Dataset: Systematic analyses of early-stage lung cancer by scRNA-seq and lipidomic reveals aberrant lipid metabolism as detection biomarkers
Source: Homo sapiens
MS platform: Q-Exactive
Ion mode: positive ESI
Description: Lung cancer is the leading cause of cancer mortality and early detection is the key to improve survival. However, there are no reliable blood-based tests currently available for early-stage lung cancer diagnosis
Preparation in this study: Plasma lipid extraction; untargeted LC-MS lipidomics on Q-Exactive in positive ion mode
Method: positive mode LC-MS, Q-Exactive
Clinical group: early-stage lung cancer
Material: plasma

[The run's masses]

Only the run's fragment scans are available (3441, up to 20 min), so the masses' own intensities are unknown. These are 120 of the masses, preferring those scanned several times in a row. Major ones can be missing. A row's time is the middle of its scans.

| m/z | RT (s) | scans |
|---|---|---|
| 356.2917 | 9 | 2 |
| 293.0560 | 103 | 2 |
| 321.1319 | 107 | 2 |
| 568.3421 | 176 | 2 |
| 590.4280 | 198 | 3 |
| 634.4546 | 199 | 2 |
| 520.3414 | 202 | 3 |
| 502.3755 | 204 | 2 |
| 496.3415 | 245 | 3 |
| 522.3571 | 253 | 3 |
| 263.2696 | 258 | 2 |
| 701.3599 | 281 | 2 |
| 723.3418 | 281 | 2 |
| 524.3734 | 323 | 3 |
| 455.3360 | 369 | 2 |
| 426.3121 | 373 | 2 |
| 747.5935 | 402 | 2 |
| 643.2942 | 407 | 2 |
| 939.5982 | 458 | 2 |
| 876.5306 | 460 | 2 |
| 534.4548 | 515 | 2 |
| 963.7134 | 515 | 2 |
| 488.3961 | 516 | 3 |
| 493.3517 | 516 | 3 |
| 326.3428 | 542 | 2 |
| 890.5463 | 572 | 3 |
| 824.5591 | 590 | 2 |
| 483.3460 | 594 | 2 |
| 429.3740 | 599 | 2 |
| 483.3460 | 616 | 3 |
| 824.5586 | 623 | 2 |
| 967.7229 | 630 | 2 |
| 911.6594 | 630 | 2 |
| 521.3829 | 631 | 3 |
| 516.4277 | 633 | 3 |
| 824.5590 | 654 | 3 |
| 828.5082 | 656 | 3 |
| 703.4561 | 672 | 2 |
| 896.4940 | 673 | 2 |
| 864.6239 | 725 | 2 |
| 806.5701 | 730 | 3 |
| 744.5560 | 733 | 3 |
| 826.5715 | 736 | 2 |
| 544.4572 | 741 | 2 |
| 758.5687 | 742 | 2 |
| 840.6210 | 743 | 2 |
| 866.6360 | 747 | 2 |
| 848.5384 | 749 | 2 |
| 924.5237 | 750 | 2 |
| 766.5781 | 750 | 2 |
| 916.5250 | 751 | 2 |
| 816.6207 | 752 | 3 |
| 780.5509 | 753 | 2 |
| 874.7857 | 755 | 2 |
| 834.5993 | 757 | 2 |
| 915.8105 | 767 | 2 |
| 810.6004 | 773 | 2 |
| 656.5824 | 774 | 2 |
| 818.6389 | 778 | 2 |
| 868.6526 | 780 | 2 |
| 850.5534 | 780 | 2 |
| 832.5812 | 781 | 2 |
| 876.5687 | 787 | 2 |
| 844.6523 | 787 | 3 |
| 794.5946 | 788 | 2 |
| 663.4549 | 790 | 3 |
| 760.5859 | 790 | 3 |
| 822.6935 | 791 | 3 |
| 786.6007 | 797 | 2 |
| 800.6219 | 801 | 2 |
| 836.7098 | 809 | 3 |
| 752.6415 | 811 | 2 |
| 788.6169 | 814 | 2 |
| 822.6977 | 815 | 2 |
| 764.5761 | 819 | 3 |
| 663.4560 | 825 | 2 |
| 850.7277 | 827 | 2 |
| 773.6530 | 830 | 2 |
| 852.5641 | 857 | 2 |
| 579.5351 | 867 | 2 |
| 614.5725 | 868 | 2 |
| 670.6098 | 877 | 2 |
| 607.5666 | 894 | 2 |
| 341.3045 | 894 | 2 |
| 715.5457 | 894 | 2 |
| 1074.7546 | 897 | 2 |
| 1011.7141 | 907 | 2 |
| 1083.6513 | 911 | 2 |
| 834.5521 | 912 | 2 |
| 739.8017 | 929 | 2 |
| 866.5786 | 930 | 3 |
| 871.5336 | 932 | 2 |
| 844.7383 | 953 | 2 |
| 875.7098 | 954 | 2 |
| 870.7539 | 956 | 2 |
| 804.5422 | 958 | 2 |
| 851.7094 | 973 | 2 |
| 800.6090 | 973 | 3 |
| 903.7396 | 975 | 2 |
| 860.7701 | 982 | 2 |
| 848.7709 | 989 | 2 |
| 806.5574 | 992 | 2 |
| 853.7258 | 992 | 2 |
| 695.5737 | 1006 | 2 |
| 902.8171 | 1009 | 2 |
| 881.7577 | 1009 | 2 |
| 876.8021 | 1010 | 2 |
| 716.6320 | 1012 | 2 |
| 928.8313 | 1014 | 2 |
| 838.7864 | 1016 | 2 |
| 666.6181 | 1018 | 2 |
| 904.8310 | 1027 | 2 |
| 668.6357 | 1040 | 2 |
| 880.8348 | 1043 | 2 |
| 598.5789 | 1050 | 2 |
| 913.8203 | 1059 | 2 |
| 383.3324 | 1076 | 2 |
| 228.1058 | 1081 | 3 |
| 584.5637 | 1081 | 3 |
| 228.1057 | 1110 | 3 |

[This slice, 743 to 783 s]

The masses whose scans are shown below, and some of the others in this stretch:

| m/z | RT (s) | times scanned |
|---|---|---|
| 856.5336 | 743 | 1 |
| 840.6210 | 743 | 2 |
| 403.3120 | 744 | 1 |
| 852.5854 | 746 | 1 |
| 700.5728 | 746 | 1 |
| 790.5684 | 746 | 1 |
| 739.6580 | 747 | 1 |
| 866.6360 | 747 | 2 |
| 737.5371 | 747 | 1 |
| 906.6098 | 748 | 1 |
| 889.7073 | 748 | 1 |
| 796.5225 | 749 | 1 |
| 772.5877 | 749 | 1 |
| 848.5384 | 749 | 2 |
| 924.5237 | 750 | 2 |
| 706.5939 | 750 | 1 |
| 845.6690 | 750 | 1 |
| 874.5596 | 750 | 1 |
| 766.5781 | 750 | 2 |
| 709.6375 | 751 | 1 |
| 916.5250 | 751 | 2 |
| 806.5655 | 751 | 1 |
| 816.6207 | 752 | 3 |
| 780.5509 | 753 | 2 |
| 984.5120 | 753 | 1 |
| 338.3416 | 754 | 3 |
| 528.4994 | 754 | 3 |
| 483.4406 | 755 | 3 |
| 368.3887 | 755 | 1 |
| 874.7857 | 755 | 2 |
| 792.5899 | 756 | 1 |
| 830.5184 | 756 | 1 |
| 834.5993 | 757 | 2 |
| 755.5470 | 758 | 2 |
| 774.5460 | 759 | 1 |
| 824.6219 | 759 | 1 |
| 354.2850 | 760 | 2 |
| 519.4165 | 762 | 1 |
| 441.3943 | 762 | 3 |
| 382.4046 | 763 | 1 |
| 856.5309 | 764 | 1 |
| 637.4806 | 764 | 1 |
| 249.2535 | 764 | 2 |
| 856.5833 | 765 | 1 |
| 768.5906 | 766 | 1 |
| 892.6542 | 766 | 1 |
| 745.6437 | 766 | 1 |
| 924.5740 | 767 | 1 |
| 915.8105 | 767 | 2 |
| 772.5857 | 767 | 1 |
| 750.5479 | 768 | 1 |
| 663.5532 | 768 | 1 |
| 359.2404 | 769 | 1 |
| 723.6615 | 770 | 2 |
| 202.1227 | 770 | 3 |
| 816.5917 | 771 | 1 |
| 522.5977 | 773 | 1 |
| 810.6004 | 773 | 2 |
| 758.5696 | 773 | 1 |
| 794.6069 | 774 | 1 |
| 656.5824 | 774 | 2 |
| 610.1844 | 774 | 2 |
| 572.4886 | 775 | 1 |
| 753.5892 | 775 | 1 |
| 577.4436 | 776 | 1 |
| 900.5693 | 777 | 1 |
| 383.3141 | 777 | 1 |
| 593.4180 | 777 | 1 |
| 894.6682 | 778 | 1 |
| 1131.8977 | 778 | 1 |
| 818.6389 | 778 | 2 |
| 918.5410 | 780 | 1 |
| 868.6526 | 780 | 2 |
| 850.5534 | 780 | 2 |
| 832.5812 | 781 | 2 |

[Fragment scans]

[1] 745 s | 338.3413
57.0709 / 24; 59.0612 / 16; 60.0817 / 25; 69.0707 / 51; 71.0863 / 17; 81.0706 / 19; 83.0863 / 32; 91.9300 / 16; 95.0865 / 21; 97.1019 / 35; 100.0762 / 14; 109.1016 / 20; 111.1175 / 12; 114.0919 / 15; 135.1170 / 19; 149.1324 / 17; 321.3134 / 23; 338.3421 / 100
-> Tentative: FA 22:1 amide (C22H43NO, [M+H]+).
Peak assignments: 338.3421 C22H44NO+ (precursor); 149.1324 C11H17+; 135.1170 C10H15+; 114.0919 C6H12NO+; 111.1175 C8H15+; 109.1016 C8H13+; 100.0762 C5H10NO+; 97.1019 C7H13+; 95.0865 C7H11+; 83.0863 C6H11+; 81.0706 C6H9+; 71.0863 C5H11+; 69.0707 C5H9+; 57.0709 C4H9+

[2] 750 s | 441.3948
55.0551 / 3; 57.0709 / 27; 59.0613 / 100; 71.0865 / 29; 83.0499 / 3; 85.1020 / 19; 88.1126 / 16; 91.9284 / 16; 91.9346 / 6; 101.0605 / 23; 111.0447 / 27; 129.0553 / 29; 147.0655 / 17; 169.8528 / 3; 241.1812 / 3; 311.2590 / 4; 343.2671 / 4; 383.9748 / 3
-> Ion C27H53O4+, likely [M+H]+ of C27H52O4; structure open. Confidence 0.90.
Chance of each structure for C27H52O4 [M+H]+: CCCCCCCCCCCCCOC(=O)CCCCC(=O)OCCCCCCCC (in silico): 0.14; not listed: 0.86
Peak assignments: 147.0655 C6H11O4+; 129.0553 C6H9O3+; 111.0447 C6H7O2+; 101.0605 C5H9O2+; 85.1020 C6H13+; 71.0865 C5H11+; 57.0709 C4H9+

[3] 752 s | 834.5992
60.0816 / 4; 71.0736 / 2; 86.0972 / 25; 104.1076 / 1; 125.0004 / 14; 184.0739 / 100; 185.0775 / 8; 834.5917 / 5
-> phosphatidylcholine; PC 40:6; C48H84NO8P; [M+H]+.
Peak assignments: 184.0739 C5H15NO4P+; 125.0004 C2H6O4P+; 86.0972 C5H12N+; 60.0816 C3H10N+

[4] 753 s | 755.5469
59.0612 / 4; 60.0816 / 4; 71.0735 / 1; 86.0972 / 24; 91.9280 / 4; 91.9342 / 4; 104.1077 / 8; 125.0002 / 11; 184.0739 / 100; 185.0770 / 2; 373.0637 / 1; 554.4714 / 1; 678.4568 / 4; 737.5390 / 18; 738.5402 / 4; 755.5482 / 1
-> Losses from the precursor: H2O to 737.5390. By mass alone: 104.1077 C5H14NO+, 86.0972 C5H12N+. Formula: undetermined. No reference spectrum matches.

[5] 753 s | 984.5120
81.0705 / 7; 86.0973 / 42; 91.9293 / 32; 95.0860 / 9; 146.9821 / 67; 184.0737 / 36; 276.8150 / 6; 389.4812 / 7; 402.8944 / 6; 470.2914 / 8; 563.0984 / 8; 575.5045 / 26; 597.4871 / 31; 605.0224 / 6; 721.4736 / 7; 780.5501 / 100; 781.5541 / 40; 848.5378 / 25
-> By mass alone: 95.0860 C7H11+, 86.0973 C5H12N+, 81.0705 C6H9+. Formula: undetermined. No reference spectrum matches.

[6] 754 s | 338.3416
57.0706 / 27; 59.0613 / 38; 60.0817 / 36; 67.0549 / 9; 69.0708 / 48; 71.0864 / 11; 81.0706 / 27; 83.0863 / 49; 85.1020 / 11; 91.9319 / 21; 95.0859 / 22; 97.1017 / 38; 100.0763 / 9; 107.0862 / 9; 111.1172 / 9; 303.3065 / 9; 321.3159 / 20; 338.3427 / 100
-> Ion C22H44NO+, likely [M+H]+ of C22H43NO; structure open. Confidence 0.81.
Peak assignments: 338.3427 C22H44NO+ (precursor); 321.3159 C22H41O+ loss of NH3; 303.3065 C22H39+ loss of H2O + NH3; 111.1172 C8H15+; 107.0862 C8H11+; 100.0763 C5H10NO+; 97.1017 C7H13+; 95.0859 C7H11+; 85.1020 C6H13+; 83.0863 C6H11+; 81.0706 C6H9+; 71.0864 C5H11+; 69.0708 C5H9+; 67.0549 C5H7+; 60.0817 C3H10N+; 57.0706 C4H9+

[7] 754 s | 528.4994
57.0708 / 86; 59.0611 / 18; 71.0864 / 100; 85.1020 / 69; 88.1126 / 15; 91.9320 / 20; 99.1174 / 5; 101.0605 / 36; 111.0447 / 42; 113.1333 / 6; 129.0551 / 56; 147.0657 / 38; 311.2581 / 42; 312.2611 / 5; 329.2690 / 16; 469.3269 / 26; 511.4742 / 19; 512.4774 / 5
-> Ion C32H66NO4+, likely [M+NH4]+ of C32H62O4; structure open. Confidence 0.99.
Chance of each structure for C32H62O4 [M+NH4]+: bis(11-methyldodecyl) hexanedioate, CC(C)CCCCCCCCCCOC(=O)CCCCC(=O)OCCCCCCCCCCC(C)C: 0.23; ditridecyl hexanedioate, CCCCCCCCCCCCCOC(=O)CCCCC(=O)OCCCCCCCCCCCCC: 0.06; bis(3-butylnonyl) hexanedioate, CCCCCCC(CCCC)CCOC(=O)CCCCC(=O)OCCC(CCCC)CCCCCC: 0.05; not listed: 0.66
Peak assignments: 511.4742 C32H63O4+ loss of NH3; 329.2690 C19H37O4+ loss of C13H29N; 147.0657 C6H11O4+; 129.0551 C6H9O3+; 113.1333 C8H17+; 111.0447 C6H7O2+; 101.0605 C5H9O2+; 99.1174 C7H15+; 85.1020 C6H13+; 71.0864 C5H11+; 57.0708 C4H9+

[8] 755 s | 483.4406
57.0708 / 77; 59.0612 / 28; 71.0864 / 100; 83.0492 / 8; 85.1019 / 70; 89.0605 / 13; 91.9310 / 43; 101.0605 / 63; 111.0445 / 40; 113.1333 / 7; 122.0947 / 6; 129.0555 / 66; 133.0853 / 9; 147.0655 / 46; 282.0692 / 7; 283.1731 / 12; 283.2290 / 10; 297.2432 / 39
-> Ion C30H59O4+, likely [M+H]+ of C30H58O4; structure open. Confidence 0.97.
Chance of each structure for C30H58O4 [M+H]+: bis(10-methylundecyl) hexanedioate, CC(C)CCCCCCCCCOC(=O)CCCCC(=O)OCCCCCCCCCC(C)C: 0.24; didodecyl hexanedioate, CCCCCCCCCCCCOC(=O)CCCCC(=O)OCCCCCCCCCCCC: 0.09; bis(2-ethyldecyl) hexanedioate, CCCCCCCCC(CC)COC(=O)CCCCC(=O)OCC(CC)CCCCCCCC: 0.05; bis(2-butyloctyl) hexanedioate, CCCCCCC(CCCC)COC(=O)CCCCC(=O)OCC(CCCC)CCCCCC: 0.04; not listed: 0.58
Peak assignments: 297.2432 C18H33O3+ loss of C12H26O; 283.2290 C17H31O3+; 147.0655 C6H11O4+; 129.0555 C6H9O3+; 113.1333 C8H17+; 111.0445 C6H7O2+; 101.0605 C5H9O2+; 85.1019 C6H13+; 83.0492 C5H7O+; 71.0864 C5H11+; 57.0708 C4H9+

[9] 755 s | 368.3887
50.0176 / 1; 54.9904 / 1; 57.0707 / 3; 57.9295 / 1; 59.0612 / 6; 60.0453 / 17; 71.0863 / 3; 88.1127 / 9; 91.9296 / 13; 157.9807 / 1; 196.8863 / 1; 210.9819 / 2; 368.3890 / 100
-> Tentatively N-docosylacetamide, CCCCCCCCCCCCCCCCCCCCCCNC(C)=O or a related isomer (C24H49NO, [M+H]+). Confidence 0.50. Likely class: Carboxylic acids and derivatives. A better scan would help confirm this.
Peak assignments: 368.3890 C24H50NO+ (precursor); 88.1127 C5H14N+; 71.0863 C5H11+; 60.0453 C2H6NO+; 57.0707 C4H9+

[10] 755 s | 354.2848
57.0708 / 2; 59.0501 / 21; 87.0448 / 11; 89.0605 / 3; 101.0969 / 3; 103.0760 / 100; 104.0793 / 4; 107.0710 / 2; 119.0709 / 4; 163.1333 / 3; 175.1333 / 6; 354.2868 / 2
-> Ion C17H40NO6+, likely [M+NH4]+ of C17H36O6; structure open. Confidence 0.95.
Chance of each structure for C17H36O6 [M+NH4]+: CCCCOCCOCCOCOCCOCCOCCCC: 0.42; not listed: 0.58
Peak assignments: 354.2868 C17H40NO6+ (precursor); 175.1333 C9H19O3+; 103.0760 C5H11O2+; 87.0448 C4H7O2+; 59.0501 C3H7O+

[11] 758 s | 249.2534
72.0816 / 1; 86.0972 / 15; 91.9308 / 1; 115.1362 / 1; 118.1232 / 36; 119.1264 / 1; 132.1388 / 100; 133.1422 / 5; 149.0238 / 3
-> By mass alone: 132.1388 C7H18NO+, 118.1232 C6H16NO+. Formula: undetermined. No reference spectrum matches.

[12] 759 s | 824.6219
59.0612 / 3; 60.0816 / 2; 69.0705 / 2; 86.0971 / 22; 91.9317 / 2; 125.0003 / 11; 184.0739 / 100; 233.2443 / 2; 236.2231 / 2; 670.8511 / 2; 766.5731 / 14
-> Ion formula probably C47H87NO8P+. A better scan would help confirm this. Confidence 0.87.
Peak assignments: 766.5731 C44H81NO7P+ loss of C3H6O; 184.0739 C5H15NO4P+; 125.0003 C2H6O4P+; 86.0971 C5H12N+

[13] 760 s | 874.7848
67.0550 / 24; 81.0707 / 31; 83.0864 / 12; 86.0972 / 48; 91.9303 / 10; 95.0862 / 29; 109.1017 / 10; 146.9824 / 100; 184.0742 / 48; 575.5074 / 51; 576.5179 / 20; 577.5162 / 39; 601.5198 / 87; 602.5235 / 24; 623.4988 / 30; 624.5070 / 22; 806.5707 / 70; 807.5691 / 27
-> Precursor ion composition C55H104NO6+; no structure assigned.
Peak assignments: 601.5198 C39H69O4+; 576.5179 C33H70NO6+; 575.5074 C37H67O4+; 109.1017 C8H13+; 95.0862 C7H11+; 86.0972 C5H12N+; 83.0864 C6H11+; 81.0707 C6H9+; 67.0550 C5H7+

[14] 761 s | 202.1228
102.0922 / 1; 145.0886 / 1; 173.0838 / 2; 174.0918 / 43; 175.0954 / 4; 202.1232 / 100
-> The ion is C13H16NO+. Confidence 1.00.
Peak assignments: 202.1232 C13H16NO+ (precursor); 174.0918 C11H12NO+ loss of C2H4

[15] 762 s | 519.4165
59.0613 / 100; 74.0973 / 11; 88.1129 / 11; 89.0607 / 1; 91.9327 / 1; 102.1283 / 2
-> Ranked ion formulas (unconfirmed): C31H55N2O4+, score 0.59. If right, neutral C31H54N2O4, [M+H]+. Assuming C31H55N2O4+: peaks explained: 88.1129 C5H14N+, 74.0973 C4H12N+, 59.0613 C2H7N2+. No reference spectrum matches.

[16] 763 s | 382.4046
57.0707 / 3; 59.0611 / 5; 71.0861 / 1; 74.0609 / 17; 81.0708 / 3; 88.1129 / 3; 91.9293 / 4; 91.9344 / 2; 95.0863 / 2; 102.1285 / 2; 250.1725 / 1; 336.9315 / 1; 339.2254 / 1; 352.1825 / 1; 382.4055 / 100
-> Ion formula probably C25H52NO+. Confidence 0.81.
Chance of each structure for C25H51NO [M+H]+: N-docosylpropanamide, CCCCCCCCCCCCCCCCCCCCCCNC(=O)CC: 0.36; not listed: 0.64
Peak assignments: 382.4055 C25H52NO+ (precursor); 102.1285 C6H16N+; 95.0863 C7H11+; 88.1129 C5H14N+; 81.0708 C6H9+; 74.0609 C3H8NO+; 71.0861 C5H11+; 57.0707 C4H9+

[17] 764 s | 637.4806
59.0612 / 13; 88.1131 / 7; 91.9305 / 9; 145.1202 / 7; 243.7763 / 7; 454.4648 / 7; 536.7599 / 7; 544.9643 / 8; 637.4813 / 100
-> The ion is C39H66NaO5+. Another ion of the same compound would help confirm this.

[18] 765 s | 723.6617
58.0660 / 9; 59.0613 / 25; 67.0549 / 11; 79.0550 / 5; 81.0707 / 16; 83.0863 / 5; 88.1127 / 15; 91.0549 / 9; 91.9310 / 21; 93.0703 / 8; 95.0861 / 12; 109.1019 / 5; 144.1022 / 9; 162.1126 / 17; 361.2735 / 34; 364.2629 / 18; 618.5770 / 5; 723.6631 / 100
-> By mass alone: 109.1019 C8H13+, 95.0861 C7H11+, 93.0703 C7H9+, 91.0549 C7H7+, 88.1127 C5H14N+, 83.0863 C6H11+, 81.0707 C6H9+, 79.0550 C6H7+, 67.0549 C5H7+, 59.0613 C2H7N2+, 58.0660 C3H8N+. Possible markers: 91.0549 (benzyl or tropylium). Formula: undetermined. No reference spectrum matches.

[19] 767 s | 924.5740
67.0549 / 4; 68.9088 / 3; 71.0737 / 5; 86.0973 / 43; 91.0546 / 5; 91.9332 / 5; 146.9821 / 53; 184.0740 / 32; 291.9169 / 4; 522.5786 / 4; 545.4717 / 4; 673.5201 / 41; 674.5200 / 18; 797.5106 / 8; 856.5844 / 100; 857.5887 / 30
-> By mass alone: 91.0546 C7H7+, 86.0973 C5H12N+. Formula: undetermined. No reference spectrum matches.

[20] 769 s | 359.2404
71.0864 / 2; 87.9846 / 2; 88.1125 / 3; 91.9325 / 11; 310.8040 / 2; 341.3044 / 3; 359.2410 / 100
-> The ion is C17H36NaO6+. Another ion of the same compound would help confirm this.

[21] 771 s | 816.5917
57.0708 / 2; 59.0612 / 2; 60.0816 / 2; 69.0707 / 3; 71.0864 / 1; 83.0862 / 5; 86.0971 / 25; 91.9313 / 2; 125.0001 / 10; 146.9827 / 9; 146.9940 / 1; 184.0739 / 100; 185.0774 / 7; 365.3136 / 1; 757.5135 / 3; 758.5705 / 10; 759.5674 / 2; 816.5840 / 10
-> Ion formula probably C46H84NNaO7P+. Confidence 0.57.
Peak assignments: 816.5840 C46H84NNaO7P+ (precursor); 146.9827 C2H5NaO4P+; 86.0971 C5H12N+; 83.0862 C6H11+

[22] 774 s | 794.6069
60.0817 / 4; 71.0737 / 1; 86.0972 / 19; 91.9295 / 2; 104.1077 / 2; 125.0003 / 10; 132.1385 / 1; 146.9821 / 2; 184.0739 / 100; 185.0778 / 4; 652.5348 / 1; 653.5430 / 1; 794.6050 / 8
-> [M+H]+ of PC O-38:5, C46H84NO7P (rule-based lipid annotation). Only the total of carbons and double bonds is known.
Peak assignments: 794.6050 C46H85NO7P+ (precursor); 184.0739 C5H15NO4P+; 125.0003 C2H6O4P+; 86.0972 C5H12N+; 60.0817 C3H10N+

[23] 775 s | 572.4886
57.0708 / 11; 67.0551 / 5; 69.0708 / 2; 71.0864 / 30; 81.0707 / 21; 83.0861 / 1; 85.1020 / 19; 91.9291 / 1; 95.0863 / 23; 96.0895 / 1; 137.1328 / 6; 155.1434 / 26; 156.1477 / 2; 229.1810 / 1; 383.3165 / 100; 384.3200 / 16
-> triacylglycerol; TG 30:0; C33H62O6; [M+NH4]+.
Peak assignments: 383.3165 C23H43O4+ loss of C10H23NO2; 155.1434 C10H19O+; 137.1328 C10H17+; 95.0863 C7H11+; 85.1020 C6H13+; 81.0707 C6H9+; 71.0864 C5H11+; 67.0551 C5H7+; 57.0708 C4H9+

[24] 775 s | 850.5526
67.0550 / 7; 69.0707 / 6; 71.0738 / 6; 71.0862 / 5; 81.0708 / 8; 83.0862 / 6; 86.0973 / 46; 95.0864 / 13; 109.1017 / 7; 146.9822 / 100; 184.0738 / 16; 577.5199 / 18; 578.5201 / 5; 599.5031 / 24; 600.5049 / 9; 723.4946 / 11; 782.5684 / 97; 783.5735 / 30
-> By mass alone: 109.1017 C8H13+, 95.0864 C7H11+, 86.0973 C5H12N+, 83.0862 C6H11+, 81.0708 C6H9+, 69.0707 C5H9+, 67.0550 C5H7+. Formula: undetermined. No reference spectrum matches.

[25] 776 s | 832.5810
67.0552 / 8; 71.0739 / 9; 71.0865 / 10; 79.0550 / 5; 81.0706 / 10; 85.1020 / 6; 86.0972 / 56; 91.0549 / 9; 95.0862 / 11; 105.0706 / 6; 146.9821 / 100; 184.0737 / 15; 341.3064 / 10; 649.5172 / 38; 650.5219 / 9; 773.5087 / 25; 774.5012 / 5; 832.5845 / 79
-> Ion formula probably C46H84NNaO8P+. Confidence 0.85. Likely class: Glycerophospholipids.
Peak assignments: 832.5845 C46H84NNaO8P+ (precursor); 773.5087 C43H75NaO8P+ loss of C3H9N; 341.3064 C21H41O3+; 146.9821 C2H5NaO4P+; 105.0706 C8H9+; 95.0862 C7H11+; 91.0549 C7H7+; 86.0972 C5H12N+; 85.1020 C6H13+; 81.0706 C6H9+; 79.0550 C6H7+; 71.0865 C5H11+; 67.0552 C5H7+

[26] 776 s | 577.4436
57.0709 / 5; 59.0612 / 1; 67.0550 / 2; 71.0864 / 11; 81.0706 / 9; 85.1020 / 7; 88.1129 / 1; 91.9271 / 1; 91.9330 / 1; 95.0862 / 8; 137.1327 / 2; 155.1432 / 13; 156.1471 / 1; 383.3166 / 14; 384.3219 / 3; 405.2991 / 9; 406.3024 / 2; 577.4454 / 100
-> Elutes with scan 23, and together they fit one molecule, C33H62O6, as [M+NH4]+ there and [M+Na]+ here. The ion is then C33H62NaO6+.
Peak assignments: 577.4454 C33H62NaO6+ (precursor); 405.2991 C23H42NaO4+ loss of C10H20O2; 155.1432 C10H19O+; 137.1327 C10H17+; 95.0862 C7H11+; 85.1020 C6H13+; 81.0706 C6H9+; 71.0864 C5H11+; 67.0550 C5H7+; 57.0709 C4H9+

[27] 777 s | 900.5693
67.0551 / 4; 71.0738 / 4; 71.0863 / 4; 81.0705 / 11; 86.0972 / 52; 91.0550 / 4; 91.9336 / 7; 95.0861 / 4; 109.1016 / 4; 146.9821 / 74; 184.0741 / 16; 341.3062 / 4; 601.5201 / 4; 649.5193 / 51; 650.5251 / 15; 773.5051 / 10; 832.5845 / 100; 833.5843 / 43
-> By mass alone: 86.0972 C5H12N+, 81.0705 C6H9+. Formula: undetermined. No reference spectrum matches.

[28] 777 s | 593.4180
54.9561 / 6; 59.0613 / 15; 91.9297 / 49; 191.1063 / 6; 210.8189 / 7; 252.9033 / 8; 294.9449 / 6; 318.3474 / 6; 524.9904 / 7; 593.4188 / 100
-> Comes out with scan 23, and the two masses fit one molecule, C33H62O6, as [M+NH4]+ there and [M+K]+ here. The ion is then C33H62KO6+.

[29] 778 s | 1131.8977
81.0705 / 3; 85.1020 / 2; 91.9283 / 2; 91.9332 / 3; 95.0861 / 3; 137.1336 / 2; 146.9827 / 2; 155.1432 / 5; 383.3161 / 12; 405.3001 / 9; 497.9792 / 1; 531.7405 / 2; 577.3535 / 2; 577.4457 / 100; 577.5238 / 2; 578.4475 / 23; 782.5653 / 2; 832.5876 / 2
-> Comes out with scan 23, and together they fit one molecule, C33H62O6, as [M+NH4]+ there and [2M+Na]+ here. The ion is then C66H124NaO12+.

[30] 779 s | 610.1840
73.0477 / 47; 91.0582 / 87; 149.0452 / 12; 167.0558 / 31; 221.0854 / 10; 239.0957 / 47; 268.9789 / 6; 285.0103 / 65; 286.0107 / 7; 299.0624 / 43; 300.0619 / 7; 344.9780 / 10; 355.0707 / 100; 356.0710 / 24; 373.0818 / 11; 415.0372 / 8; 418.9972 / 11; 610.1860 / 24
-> Reads as siloxane background ion. Confidence 0.95.

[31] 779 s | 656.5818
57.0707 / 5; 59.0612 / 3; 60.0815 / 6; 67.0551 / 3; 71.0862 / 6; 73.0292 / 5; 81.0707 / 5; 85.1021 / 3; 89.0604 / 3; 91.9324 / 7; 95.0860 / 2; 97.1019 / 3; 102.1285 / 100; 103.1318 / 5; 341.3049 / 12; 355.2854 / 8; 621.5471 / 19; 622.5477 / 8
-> Ion formula probably C39H78NO6+. Confidence 0.77.
Peak assignments: 621.5471 C39H73O5+ loss of H2O + NH3; 355.2854 C21H39O4+; 341.3049 C21H41O3+; 81.0707 C6H9+; 73.0292 C3H5O2+; 71.0862 C5H11+; 57.0707 C4H9+

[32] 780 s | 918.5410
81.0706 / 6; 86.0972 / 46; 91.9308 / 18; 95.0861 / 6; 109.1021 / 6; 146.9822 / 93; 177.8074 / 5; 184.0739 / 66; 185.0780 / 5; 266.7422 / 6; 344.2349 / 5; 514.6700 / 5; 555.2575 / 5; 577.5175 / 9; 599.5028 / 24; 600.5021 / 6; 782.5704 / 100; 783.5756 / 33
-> By mass alone: 109.1021 C8H13+, 95.0861 C7H11+, 86.0972 C5H12N+, 81.0706 C6H9+. Formula: undetermined. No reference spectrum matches.

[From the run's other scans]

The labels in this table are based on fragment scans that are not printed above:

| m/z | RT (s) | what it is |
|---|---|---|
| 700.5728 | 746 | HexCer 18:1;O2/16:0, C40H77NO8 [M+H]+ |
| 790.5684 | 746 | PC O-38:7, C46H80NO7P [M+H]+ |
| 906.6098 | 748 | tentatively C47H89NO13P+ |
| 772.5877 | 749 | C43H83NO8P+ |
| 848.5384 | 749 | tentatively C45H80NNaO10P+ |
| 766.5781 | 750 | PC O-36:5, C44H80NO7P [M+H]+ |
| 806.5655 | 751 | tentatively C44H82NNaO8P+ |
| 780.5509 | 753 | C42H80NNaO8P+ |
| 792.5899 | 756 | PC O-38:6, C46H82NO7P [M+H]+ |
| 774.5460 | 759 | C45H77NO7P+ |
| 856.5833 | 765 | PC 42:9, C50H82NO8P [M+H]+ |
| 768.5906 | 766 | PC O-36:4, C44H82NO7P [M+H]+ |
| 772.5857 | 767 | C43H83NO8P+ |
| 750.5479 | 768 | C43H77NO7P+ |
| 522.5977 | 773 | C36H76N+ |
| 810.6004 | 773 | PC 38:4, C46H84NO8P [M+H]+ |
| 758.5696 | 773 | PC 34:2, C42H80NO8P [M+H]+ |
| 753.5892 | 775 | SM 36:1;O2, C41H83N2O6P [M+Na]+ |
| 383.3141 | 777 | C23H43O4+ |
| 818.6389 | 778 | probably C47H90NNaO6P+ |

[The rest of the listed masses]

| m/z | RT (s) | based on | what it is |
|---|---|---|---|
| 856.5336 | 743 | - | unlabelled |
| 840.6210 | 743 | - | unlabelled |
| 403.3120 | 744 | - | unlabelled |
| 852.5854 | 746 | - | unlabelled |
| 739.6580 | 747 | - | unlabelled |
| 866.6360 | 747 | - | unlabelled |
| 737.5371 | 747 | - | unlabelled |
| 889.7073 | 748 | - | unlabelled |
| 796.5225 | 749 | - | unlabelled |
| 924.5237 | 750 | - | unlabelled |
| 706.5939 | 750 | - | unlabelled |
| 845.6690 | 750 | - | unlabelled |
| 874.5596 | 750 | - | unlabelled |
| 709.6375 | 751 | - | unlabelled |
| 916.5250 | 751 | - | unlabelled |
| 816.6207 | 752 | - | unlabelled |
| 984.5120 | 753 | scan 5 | unlabelled |
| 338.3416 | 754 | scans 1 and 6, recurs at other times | tentatively FA 22:1 amide or an isomer, C22H43NO [M+H]+, usually a lab contaminant (perhaps background, or a peak's tail) |
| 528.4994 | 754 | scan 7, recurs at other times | probably C32H62O4 [M+NH4]+ (perhaps background, or a peak's tail) |
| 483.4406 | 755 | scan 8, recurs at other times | probably C30H58O4 [M+H]+ (perhaps background, or a peak's tail) |
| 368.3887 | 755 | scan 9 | tentatively N-docosylacetamide or an isomer, C24H49NO [M+H]+ |
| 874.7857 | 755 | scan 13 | C55H104NO6+ |
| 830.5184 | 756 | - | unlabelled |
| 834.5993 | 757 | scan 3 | PC 40:6, C48H84NO8P [M+H]+ |
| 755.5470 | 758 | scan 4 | unlabelled |
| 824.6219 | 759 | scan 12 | tentatively C47H87NO8P+ |
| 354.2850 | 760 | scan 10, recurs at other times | probably C17H36O6 [M+NH4]+ (perhaps background, or a peak's tail) |
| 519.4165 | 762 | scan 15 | unlabelled |
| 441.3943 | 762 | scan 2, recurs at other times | probably C27H52O4 [M+H]+ (perhaps background, or a peak's tail) |
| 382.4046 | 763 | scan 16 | tentatively C25H52NO+ |
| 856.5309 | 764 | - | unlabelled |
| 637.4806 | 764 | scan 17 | probably C39H66NaO5+ |
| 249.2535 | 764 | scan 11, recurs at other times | unlabelled (perhaps background, or a peak's tail) |
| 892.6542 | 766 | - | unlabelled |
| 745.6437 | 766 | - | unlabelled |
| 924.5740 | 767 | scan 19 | unlabelled |
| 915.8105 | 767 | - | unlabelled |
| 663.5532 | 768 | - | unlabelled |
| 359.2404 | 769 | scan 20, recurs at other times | probably C17H36NaO6+ (perhaps background, or a peak's tail) |
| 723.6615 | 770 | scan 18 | unlabelled |
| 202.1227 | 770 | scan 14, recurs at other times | C13H16NO+ (perhaps background, or a peak's tail) |
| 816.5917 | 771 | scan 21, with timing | probably [M+Na]+ of the molecule that gives 794.6069 (PC O-38:5) |
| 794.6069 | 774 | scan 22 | PC O-38:5, C46H84NO7P [M+H]+ |
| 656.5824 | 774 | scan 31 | tentatively C39H78NO6+ |
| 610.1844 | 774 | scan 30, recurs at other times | probably a siloxane background ion (perhaps background, or a peak's tail) |
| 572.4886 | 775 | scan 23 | TG 30:0, C33H62O6 [M+NH4]+ |
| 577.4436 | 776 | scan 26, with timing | probably [M+Na]+ of the molecule that gives 572.4886 (TG 30:0) |
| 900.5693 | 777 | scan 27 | unlabelled |
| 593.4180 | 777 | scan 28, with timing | probably [M+K]+ of the molecule that gives 572.4886 (TG 30:0) |
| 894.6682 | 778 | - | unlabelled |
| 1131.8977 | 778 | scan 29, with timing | probably [2M+Na]+ of the molecule that gives 572.4886 (TG 30:0) |
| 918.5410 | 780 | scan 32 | unlabelled |
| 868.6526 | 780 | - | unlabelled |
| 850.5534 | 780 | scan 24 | unlabelled |
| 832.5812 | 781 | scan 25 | tentatively C46H84NNaO8P+ |

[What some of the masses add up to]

- At 774 s, 2 masses probably come from one molecule, PC O-38:5 (C46H84NO7P): 794.6069 [M+H]+ and 816.5917 [M+Na]+.
- At 775 s, 4 masses probably come from one molecule, TG 30:0 (C33H62O6): 572.4886 [M+NH4]+, 577.4436 [M+Na]+, 593.4180 [M+K]+ and 1131.8977 [2M+Na]+.